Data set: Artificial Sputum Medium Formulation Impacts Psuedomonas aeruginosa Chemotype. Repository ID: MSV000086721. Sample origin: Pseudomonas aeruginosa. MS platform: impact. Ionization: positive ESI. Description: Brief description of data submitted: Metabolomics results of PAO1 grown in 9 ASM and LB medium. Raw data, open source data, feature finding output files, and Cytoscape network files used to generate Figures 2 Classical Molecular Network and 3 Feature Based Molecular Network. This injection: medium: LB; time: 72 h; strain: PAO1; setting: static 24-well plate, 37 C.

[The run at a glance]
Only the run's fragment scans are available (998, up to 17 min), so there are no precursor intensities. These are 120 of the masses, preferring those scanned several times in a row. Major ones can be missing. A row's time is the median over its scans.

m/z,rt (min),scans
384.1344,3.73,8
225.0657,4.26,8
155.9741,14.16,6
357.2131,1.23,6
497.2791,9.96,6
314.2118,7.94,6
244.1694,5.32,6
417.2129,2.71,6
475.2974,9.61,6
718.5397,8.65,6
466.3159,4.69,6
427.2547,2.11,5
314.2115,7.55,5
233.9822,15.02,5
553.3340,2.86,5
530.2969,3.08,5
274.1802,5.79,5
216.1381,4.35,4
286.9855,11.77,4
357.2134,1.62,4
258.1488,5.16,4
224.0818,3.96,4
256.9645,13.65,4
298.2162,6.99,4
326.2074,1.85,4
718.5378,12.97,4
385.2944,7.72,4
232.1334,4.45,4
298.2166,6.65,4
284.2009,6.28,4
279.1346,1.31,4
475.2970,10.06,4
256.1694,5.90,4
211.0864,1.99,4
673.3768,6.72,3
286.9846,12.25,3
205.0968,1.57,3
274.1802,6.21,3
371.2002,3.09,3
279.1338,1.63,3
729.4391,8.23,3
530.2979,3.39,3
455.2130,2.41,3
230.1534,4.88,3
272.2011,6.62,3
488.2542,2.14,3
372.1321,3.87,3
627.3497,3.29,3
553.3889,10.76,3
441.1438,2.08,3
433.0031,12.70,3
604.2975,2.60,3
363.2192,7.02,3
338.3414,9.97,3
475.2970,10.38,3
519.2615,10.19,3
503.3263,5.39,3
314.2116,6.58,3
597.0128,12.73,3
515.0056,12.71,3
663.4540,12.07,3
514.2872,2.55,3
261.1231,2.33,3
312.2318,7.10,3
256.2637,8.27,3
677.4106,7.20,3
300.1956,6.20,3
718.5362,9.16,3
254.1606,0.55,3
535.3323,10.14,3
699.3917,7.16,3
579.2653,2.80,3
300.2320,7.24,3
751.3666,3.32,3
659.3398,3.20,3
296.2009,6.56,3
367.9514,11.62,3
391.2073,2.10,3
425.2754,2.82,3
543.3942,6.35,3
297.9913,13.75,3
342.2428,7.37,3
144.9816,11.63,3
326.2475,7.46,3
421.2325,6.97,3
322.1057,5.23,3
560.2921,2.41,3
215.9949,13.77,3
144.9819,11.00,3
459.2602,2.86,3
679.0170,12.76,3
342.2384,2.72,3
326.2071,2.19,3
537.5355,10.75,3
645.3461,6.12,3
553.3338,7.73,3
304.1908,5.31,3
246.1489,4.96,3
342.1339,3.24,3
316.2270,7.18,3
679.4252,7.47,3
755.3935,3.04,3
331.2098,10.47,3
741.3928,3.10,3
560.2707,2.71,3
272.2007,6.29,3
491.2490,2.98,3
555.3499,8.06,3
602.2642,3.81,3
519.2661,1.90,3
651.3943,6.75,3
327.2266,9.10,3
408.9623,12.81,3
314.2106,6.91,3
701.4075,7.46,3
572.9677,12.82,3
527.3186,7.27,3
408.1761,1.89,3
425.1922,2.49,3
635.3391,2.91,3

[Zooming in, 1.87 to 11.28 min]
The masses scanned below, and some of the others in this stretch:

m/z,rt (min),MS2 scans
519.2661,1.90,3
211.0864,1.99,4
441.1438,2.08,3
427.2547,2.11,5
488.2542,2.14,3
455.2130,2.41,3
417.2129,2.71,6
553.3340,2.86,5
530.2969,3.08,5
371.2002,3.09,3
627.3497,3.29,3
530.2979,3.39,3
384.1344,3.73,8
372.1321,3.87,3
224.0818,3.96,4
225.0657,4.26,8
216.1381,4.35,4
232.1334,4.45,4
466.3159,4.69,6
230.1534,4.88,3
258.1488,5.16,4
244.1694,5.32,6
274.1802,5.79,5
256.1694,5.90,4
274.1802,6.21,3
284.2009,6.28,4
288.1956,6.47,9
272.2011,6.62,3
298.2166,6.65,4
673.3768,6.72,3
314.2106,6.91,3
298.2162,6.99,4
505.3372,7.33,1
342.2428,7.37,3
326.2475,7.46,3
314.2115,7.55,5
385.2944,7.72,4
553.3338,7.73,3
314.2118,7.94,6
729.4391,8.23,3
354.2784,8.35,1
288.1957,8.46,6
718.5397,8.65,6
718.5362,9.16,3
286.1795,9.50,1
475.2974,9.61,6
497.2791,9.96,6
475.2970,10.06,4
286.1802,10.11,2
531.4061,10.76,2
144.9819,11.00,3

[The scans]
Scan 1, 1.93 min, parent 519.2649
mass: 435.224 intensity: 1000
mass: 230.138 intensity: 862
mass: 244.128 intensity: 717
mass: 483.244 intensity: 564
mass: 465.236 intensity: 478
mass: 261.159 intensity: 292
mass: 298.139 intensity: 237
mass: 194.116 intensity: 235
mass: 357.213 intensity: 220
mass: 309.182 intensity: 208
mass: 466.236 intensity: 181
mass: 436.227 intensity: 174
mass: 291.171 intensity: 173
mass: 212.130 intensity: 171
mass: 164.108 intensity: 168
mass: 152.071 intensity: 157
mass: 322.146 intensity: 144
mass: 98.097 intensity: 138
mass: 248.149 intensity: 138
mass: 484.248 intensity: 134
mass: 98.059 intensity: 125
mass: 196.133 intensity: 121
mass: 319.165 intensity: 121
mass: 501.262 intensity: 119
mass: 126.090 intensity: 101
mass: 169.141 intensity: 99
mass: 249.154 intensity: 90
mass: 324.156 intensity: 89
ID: Likely formula C22H38N4O10 ([M+H]+, ion C22H39N4O10+).
Peak formulas, by exact mass: 483.244 C22H35N4O8+ loss of 2 H2O | 465.236 C22H33N4O7+ loss of 3 H2O | 357.213 C16H29N4O5+ | 309.182 C16H25N2O4+ | 298.139 C13H20N3O5+ | 291.171 C16H23N2O3+ | 261.159 C15H21N2O2+ | 249.154 C9H21N4O4+ | 248.149 C11H22NO5+ | 244.128 C10H18N3O4+ | 230.138 C11H20NO4+ | 212.130 C14H16N2+• | 196.133 C11H18NO2+ | 194.116 C11H16NO2+ | 152.071 C8H10NO2+ | 98.097 C6H12N+ | 98.059 C5H8NO+

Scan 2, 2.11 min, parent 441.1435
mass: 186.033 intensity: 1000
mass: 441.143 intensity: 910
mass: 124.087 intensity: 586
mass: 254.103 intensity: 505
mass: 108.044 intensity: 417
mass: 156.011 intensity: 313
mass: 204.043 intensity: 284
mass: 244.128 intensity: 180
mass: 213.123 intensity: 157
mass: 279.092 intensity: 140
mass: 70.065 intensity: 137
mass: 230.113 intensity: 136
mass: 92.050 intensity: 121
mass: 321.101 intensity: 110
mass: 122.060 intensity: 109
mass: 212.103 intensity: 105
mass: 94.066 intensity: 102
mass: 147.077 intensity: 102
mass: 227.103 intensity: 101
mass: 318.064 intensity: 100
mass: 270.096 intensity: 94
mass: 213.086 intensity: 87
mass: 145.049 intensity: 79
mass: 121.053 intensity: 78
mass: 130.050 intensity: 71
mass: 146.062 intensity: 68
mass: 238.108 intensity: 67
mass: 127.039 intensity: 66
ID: Likely formula C18H24N4O7S ([M+H]+, ion C18H25N4O7S+). Likely class: Benzene and substituted derivatives.
Peak formulas, by exact mass: 441.143 C18H25N4O7S+ precursor | 318.064 C12H16NO7S+ | 270.096 C12H16NO6+ | 254.103 C12H16NO5+ | 244.128 C10H18N3O4+ | 230.113 C9H16N3O4+ | 227.103 C10H15N2O4+ | 213.123 C10H17N2O3+ | 213.086 C9H13N2O4+ | 212.103 C9H14N3O3+ | 156.011 C6H6NO2S+ | 146.062 C6H12NOS+ | 145.049 C6H9O4+ | 130.050 C5H8NO3+ | 127.039 C6H7O3+ | 124.087 C6H10N3+ | 122.060 C7H8NO+ | 108.044 C6H6NO+ | 92.050 C6H6N+ | 70.065 C4H8N+
Candidates for C18H24N4O7S [M+H]+, with the chance of each: Cc1cc(C)nc(NS(=O)(=O)c2ccc(NC3OC(CO)C(O)C(O)C3O)cc2)n1: 61% | none of these: 39%

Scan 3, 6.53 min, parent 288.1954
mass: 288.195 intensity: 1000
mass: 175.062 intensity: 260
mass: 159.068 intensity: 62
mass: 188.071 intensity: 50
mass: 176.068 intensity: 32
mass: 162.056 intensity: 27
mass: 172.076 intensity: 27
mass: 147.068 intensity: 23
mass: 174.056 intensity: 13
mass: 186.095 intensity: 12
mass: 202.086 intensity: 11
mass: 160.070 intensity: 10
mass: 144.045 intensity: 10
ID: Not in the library, but it fragments like 1-Methyl-2-nonylquinolin-4(1H)-one (CCCCCCCCCc1cc(=O)c2ccccc2n1C) offset by +1.9793 = +O -CH2. Formula C18H25NO2, [M+H]+. The scaffold is a hypothesis.
Peak formulas, by exact mass: 288.195 C18H26NO2+ precursor | 202.086 C12H12NO2+ loss of C6H14 | 188.071 C11H10NO2+ | 175.062 C10H9NO2+• | 174.056 C10H8NO2+ | 172.076 C11H10NO+ | 159.068 C10H9NO+•

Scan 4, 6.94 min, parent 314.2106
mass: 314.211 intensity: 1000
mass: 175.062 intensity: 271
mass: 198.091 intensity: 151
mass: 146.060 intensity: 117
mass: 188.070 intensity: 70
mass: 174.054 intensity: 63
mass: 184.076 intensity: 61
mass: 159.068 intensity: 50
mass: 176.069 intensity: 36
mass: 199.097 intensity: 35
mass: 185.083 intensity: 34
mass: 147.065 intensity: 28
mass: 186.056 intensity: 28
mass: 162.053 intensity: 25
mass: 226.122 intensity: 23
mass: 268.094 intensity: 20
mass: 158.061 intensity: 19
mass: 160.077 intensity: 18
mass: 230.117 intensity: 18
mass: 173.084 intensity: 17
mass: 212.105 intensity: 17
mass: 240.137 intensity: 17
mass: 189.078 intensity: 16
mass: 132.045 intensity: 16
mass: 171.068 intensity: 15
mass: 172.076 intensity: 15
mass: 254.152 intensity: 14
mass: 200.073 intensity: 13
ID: Level 3: related to the [M+H]+ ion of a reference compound, CCCCCCCCC=CCc1[nH]c2ccccc2c(=O)c1C, with +O -CH2 (+1.9793 Da). Ion C20H28NO2+, neutral C20H27NO2. The formula is firmer than the structure.
Peak formulas, by exact mass: 314.211 C20H28NO2+ precursor | 198.091 C13H12NO+ | 188.070 C11H10NO2+ | 185.083 C12H11NO+• | 184.076 C12H10NO+ | 175.062 C10H9NO2+• | 174.054 C10H8NO2+ | 172.076 C11H10NO+ | 146.060 C9H8NO+

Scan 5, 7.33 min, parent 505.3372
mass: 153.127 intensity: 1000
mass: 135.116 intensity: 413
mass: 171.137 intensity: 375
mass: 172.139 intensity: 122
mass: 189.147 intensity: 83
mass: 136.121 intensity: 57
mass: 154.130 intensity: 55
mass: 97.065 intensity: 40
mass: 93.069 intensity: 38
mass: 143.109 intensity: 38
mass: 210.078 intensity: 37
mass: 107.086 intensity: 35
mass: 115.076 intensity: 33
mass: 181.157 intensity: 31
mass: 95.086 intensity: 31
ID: Rha-C10-C10, C26H48O9, [M+H]+, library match (level 2). SMILES CCCCCCCC(CC(=O)O)OC(=O)CC(CCCCCCC)OC1OC(C)C(O)C(O)C1O Regioisomers cannot be ruled out by MS2. (Lipids and lipid-like molecules > Fatty Acyls).
Peak formulas, by exact mass: 189.147 C10H21O3+ | 171.137 C10H19O2+ | 153.127 C10H17O+ | 135.116 C10H15+ | 115.076 C6H11O2+ | 107.086 C8H11+ | 97.065 C6H9O+ | 95.086 C7H11+ | 93.069 C7H9+

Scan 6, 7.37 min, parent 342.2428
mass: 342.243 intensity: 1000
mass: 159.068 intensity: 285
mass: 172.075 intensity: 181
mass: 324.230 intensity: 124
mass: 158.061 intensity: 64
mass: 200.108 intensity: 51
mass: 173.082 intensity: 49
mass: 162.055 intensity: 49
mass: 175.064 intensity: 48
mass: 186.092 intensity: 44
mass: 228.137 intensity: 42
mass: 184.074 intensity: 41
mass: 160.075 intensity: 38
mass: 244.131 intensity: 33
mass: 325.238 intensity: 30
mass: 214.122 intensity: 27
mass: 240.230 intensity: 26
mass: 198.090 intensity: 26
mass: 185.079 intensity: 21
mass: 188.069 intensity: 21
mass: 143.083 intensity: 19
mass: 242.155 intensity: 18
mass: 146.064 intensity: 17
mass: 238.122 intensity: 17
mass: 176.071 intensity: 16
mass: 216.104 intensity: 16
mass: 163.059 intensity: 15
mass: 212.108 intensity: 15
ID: Likely formula C22H31NO2 ([M+H]+, ion C22H32NO2+).
Peak formulas, by exact mass: 342.243 C22H32NO2+ precursor | 325.238 C22H31NO+• | 324.230 C22H30NO+ loss of H2O | 242.155 C16H20NO+ | 228.137 C15H18NO+ | 214.122 C14H16NO+ | 200.108 C13H14NO+ | 198.090 C13H12NO+ | 176.071 C10H10NO2+ | 173.082 C11H11NO+• | 172.075 C11H10NO+ | 162.055 C9H8NO2+ | 160.075 C10H10NO+ | 159.068 C10H9NO+•

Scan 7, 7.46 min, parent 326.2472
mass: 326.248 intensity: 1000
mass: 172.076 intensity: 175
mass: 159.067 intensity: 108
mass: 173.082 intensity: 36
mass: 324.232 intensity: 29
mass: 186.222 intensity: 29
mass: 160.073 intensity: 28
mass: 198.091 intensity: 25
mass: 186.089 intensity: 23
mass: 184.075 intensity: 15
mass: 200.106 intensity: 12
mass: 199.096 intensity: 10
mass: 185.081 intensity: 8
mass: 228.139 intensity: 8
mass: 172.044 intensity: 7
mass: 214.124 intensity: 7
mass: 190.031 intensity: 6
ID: Likely formula C22H31NO ([M+H]+, ion C22H32NO+).
Peak formulas, by exact mass: 326.248 C22H32NO+ precursor | 200.106 C13H14NO+ | 198.091 C13H12NO+ | 184.075 C12H10NO+ | 172.076 C11H10NO+ | 159.067 C10H9NO+•

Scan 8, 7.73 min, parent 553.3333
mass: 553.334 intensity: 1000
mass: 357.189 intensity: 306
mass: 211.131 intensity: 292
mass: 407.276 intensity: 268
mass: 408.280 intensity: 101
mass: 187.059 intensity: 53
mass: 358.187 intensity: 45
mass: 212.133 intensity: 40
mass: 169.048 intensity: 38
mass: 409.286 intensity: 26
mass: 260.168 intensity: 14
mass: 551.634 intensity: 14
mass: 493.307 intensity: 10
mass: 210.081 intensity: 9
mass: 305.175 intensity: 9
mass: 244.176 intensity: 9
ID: Likely formula C28H50O9 ([M+Na]+, ion C28H50NaO9+). Likely class: Fatty Acyls.
Peak formulas, by exact mass: 553.334 C28H50NaO9+ precursor | 407.276 C22H40NaO5+ | 211.131 C10H20NaO3+ | 187.059 C8H11O5+ | 169.048 C6H10NaO4+
Candidates for C28H50O9 [M+Na]+, with the chance of each: CCCCCCC=CCC(CC(=O)OC(CCCCCCC)CC(=O)O)OC1OC(C)C(O)C(O)C1O: 12% | CCCCCCCC=CC(CC(=O)O)OC(=O)CC(CCCCCCC)OC1OC(C)C(O)C(O)C1O (in silico): 11% | none of these: 77%

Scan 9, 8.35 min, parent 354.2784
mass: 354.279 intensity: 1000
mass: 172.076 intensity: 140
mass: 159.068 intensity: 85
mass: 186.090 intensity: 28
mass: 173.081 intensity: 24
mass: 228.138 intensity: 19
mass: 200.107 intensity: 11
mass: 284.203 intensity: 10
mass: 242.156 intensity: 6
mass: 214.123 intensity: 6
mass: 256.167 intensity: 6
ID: Likely formula C24H35NO ([M+H]+, ion C24H36NO+). Likely class: Quinolines and derivatives.
Peak formulas, by exact mass: 354.279 C24H36NO+ precursor | 228.138 C15H18NO+ | 214.123 C14H16NO+ | 200.107 C13H14NO+ | 172.076 C11H10NO+ | 159.068 C10H9NO+•
Candidates for C24H35NO [M+H]+, with the chance of each: CCCCCCCCC=CCCCCCc1cc(=O)c2ccccc2[nH]1 (in silico): 12% | none of these: 88%

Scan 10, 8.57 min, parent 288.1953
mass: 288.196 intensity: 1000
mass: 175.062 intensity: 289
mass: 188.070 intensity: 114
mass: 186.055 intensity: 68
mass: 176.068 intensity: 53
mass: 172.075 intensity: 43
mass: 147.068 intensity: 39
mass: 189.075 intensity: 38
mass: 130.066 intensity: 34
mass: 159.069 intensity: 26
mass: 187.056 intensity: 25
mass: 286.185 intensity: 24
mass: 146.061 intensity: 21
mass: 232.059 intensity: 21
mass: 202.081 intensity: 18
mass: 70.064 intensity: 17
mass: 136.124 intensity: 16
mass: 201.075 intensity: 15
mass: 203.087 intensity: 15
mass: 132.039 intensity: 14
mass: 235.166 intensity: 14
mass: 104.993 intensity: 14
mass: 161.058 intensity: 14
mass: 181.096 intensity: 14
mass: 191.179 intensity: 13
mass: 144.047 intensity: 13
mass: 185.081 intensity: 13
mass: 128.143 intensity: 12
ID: The ion is C18H26NO2+. Likely class: Quinolines and derivatives.
Peak formulas, by exact mass: 288.196 C18H26NO2+ precursor | 191.179 C14H23+ loss of C4H3NO2 | 188.070 C11H10NO2+ | 175.062 C10H9NO2+• | 172.075 C11H10NO+ | 147.068 C9H9NO+• | 146.061 C9H8NO+ | 130.066 C9H8N+ | 128.143 C8H18N+

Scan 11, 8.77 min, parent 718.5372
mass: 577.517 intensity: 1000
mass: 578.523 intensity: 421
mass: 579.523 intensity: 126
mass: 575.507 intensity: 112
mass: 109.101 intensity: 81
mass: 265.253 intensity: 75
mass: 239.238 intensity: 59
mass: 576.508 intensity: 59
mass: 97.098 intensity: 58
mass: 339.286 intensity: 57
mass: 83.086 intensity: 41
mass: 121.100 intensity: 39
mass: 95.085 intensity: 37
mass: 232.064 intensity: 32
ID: PE 34:1, C39H76NO8P, [M+H]+; phosphatidylethanolamine by its class-specific fragments. Sum composition; the individual chains are not resolved.
Peak formulas, by exact mass: 577.517 C37H69O4+ | 576.508 C33H71NO4P+ | 265.253 C18H33O+ | 109.101 C8H13+ | 83.086 C6H11+

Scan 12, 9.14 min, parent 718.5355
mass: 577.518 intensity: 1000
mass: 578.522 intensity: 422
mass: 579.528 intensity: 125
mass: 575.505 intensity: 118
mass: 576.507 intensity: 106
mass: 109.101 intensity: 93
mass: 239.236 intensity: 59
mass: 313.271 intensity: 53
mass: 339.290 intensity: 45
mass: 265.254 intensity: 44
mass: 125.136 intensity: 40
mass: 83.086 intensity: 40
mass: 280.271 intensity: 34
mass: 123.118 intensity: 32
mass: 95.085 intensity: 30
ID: [M+H]+ of PE 34:1, C39H76NO8P (rule-based lipid annotation).
Peak formulas, by exact mass: 577.518 C37H69O4+ | 575.505 C37H67O4+ | 339.290 C21H39O3+ | 239.236 C16H31O+ | 109.101 C8H13+

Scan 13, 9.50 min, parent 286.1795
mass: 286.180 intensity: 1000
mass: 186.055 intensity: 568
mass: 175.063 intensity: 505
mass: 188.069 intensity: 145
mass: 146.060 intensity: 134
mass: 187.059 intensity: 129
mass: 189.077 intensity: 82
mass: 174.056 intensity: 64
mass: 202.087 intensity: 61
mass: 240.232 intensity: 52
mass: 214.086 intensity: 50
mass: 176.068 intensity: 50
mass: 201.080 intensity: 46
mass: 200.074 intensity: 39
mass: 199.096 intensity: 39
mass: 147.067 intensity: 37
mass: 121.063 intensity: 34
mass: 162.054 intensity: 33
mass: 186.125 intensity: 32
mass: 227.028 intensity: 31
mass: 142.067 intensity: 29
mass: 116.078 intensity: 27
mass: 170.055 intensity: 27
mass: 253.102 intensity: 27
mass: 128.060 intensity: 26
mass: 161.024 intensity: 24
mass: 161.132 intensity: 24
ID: Likely formula C18H23NO2 ([M+H]+, ion C18H24NO2+).
Peak formulas, by exact mass: 286.180 C18H24NO2+ precursor | 214.086 C13H12NO2+ loss of C5H12 | 188.069 C11H10NO2+ loss of C7H14 | 186.055 C11H8NO2+ | 175.063 C10H9NO2+• | 174.056 C10H8NO2+ | 162.054 C9H8NO2+ | 161.132 C12H17+ | 146.060 C9H8NO+

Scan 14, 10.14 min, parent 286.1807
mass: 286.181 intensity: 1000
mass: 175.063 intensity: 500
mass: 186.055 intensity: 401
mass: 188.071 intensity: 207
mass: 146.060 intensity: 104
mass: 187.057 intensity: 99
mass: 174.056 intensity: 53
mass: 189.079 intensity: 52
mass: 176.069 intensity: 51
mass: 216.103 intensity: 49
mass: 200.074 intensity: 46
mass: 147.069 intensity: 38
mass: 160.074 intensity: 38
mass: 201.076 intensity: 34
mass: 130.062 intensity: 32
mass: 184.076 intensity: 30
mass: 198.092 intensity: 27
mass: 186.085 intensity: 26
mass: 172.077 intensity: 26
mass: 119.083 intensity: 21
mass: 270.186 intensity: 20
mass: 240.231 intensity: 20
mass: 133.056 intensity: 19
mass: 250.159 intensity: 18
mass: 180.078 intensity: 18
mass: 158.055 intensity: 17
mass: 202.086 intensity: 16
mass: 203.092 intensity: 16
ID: Likely formula C18H23NO2 ([M+H]+, ion C18H24NO2+). Likely class: Quinolines and derivatives.
Peak formulas, by exact mass: 286.181 C18H24NO2+ precursor | 198.092 C13H12NO+ loss of C5H12O | 189.079 C11H11NO2+• | 188.071 C11H10NO2+ loss of C7H14 | 186.055 C11H8NO2+ | 175.063 C10H9NO2+• | 146.060 C9H8NO+

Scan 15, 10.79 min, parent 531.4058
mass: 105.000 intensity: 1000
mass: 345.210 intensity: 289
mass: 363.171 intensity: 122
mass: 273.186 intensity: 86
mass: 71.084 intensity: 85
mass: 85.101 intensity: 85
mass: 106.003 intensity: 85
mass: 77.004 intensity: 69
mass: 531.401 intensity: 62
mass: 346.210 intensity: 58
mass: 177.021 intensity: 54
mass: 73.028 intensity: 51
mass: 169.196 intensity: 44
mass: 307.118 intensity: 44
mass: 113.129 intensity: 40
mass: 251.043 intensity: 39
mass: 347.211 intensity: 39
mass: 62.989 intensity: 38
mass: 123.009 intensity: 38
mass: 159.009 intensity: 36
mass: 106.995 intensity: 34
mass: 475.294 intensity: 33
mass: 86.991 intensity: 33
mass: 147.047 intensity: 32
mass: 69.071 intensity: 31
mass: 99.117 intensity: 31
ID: Likely formula C30H58O5S ([M+H]+, ion C30H59O5S+).
Peak formulas, by exact mass: 531.401 C30H59O5S+ precursor | 345.210 C18H33O4S+ | 177.021 C6H9O4S+ | 169.196 C12H25+ | 105.000 C3H5O2S+ | 85.101 C6H13+ | 73.028 C3H5O2+
Candidates for C30H58O5S [M+H]+, with the chance of each: Didodecyl 3,3'-sulphinylbispropionate, CCCCCCCCCCCCOC(=O)CC[S+]([O-])CCC(=O)OCCCCCCCCCCCC: 21% | CCCCCCCCCCCCOC(=O)CCSCCC(=O)OCCCCCCC(O)CCCCC: 13% | none of these: 66%

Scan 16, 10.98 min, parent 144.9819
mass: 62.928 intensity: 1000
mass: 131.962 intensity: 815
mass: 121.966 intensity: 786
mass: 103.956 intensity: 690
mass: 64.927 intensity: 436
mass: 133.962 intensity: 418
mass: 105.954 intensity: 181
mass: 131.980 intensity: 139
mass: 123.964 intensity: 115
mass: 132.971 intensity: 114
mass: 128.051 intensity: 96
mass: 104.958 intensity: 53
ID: Likely inorganic or metal-containing ion.

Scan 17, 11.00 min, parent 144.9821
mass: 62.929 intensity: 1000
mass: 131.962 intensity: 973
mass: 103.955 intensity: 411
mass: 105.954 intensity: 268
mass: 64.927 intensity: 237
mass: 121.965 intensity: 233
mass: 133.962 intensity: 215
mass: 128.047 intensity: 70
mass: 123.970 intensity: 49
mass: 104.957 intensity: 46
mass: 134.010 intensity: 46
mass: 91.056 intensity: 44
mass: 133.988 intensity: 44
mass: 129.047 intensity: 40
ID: Likely inorganic or metal-containing ion.

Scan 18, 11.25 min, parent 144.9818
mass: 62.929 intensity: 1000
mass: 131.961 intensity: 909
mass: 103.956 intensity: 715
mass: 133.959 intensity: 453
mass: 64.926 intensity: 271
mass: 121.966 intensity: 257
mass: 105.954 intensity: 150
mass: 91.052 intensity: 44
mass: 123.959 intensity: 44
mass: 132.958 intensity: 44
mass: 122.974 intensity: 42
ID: Likely inorganic or metal-containing ion.

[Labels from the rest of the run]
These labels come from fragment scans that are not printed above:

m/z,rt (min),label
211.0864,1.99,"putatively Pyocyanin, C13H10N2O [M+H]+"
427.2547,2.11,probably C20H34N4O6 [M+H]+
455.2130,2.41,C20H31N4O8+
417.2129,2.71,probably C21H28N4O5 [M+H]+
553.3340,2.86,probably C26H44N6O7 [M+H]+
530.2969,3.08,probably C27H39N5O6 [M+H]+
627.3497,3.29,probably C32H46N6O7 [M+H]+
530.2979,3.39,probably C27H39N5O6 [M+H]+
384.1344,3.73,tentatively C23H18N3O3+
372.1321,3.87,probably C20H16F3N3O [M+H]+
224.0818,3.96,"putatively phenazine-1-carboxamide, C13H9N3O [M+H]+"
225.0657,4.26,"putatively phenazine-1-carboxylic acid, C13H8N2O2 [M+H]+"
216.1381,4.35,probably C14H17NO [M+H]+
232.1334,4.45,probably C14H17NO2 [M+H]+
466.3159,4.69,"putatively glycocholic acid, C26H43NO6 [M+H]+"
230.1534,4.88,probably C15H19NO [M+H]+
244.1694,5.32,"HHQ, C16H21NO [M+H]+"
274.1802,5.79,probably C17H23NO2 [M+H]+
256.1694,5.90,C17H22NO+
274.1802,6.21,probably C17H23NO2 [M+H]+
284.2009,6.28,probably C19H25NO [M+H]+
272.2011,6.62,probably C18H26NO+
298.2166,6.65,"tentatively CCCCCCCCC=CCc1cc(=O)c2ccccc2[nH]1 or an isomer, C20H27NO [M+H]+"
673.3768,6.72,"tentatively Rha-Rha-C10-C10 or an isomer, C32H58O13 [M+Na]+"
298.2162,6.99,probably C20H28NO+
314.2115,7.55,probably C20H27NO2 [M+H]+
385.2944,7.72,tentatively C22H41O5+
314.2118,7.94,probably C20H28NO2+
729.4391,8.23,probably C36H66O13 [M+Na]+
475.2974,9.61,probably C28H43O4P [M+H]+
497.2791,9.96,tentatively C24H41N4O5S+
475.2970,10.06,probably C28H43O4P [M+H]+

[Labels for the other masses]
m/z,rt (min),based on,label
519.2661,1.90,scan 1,probably C22H38N4O10 [M+H]+
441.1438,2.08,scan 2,probably C18H24N4O7S [M+H]+
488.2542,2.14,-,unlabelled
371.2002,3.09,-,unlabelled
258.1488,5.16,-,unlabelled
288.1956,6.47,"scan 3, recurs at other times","probably C18H25NO2 [M+H]+ (perhaps background, or a peak's tail)"
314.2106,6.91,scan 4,probably C20H27NO2 [M+H]+
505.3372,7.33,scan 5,"putatively Rha-C10-C10 or an isomer, C26H48O9 [M+H]+"
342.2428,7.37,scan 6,probably C22H31NO2 [M+H]+
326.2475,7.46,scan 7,probably C22H31NO [M+H]+
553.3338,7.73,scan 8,probably C28H50O9 [M+Na]+
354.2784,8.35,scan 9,probably C24H35NO [M+H]+
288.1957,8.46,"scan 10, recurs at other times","C18H26NO2+ (perhaps background, or a peak's tail)"
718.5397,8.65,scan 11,"PE 34:1, C39H76NO8P [M+H]+"
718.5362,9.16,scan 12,"PE 34:1, C39H76NO8P [M+H]+"
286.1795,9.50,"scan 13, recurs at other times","probably C18H23NO2 [M+H]+ (perhaps background, or a peak's tail)"
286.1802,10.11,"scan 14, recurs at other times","probably C18H23NO2 [M+H]+ (perhaps background, or a peak's tail)"
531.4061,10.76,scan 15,probably C30H58O5S [M+H]+
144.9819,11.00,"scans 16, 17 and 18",probably an inorganic or metal-containing ion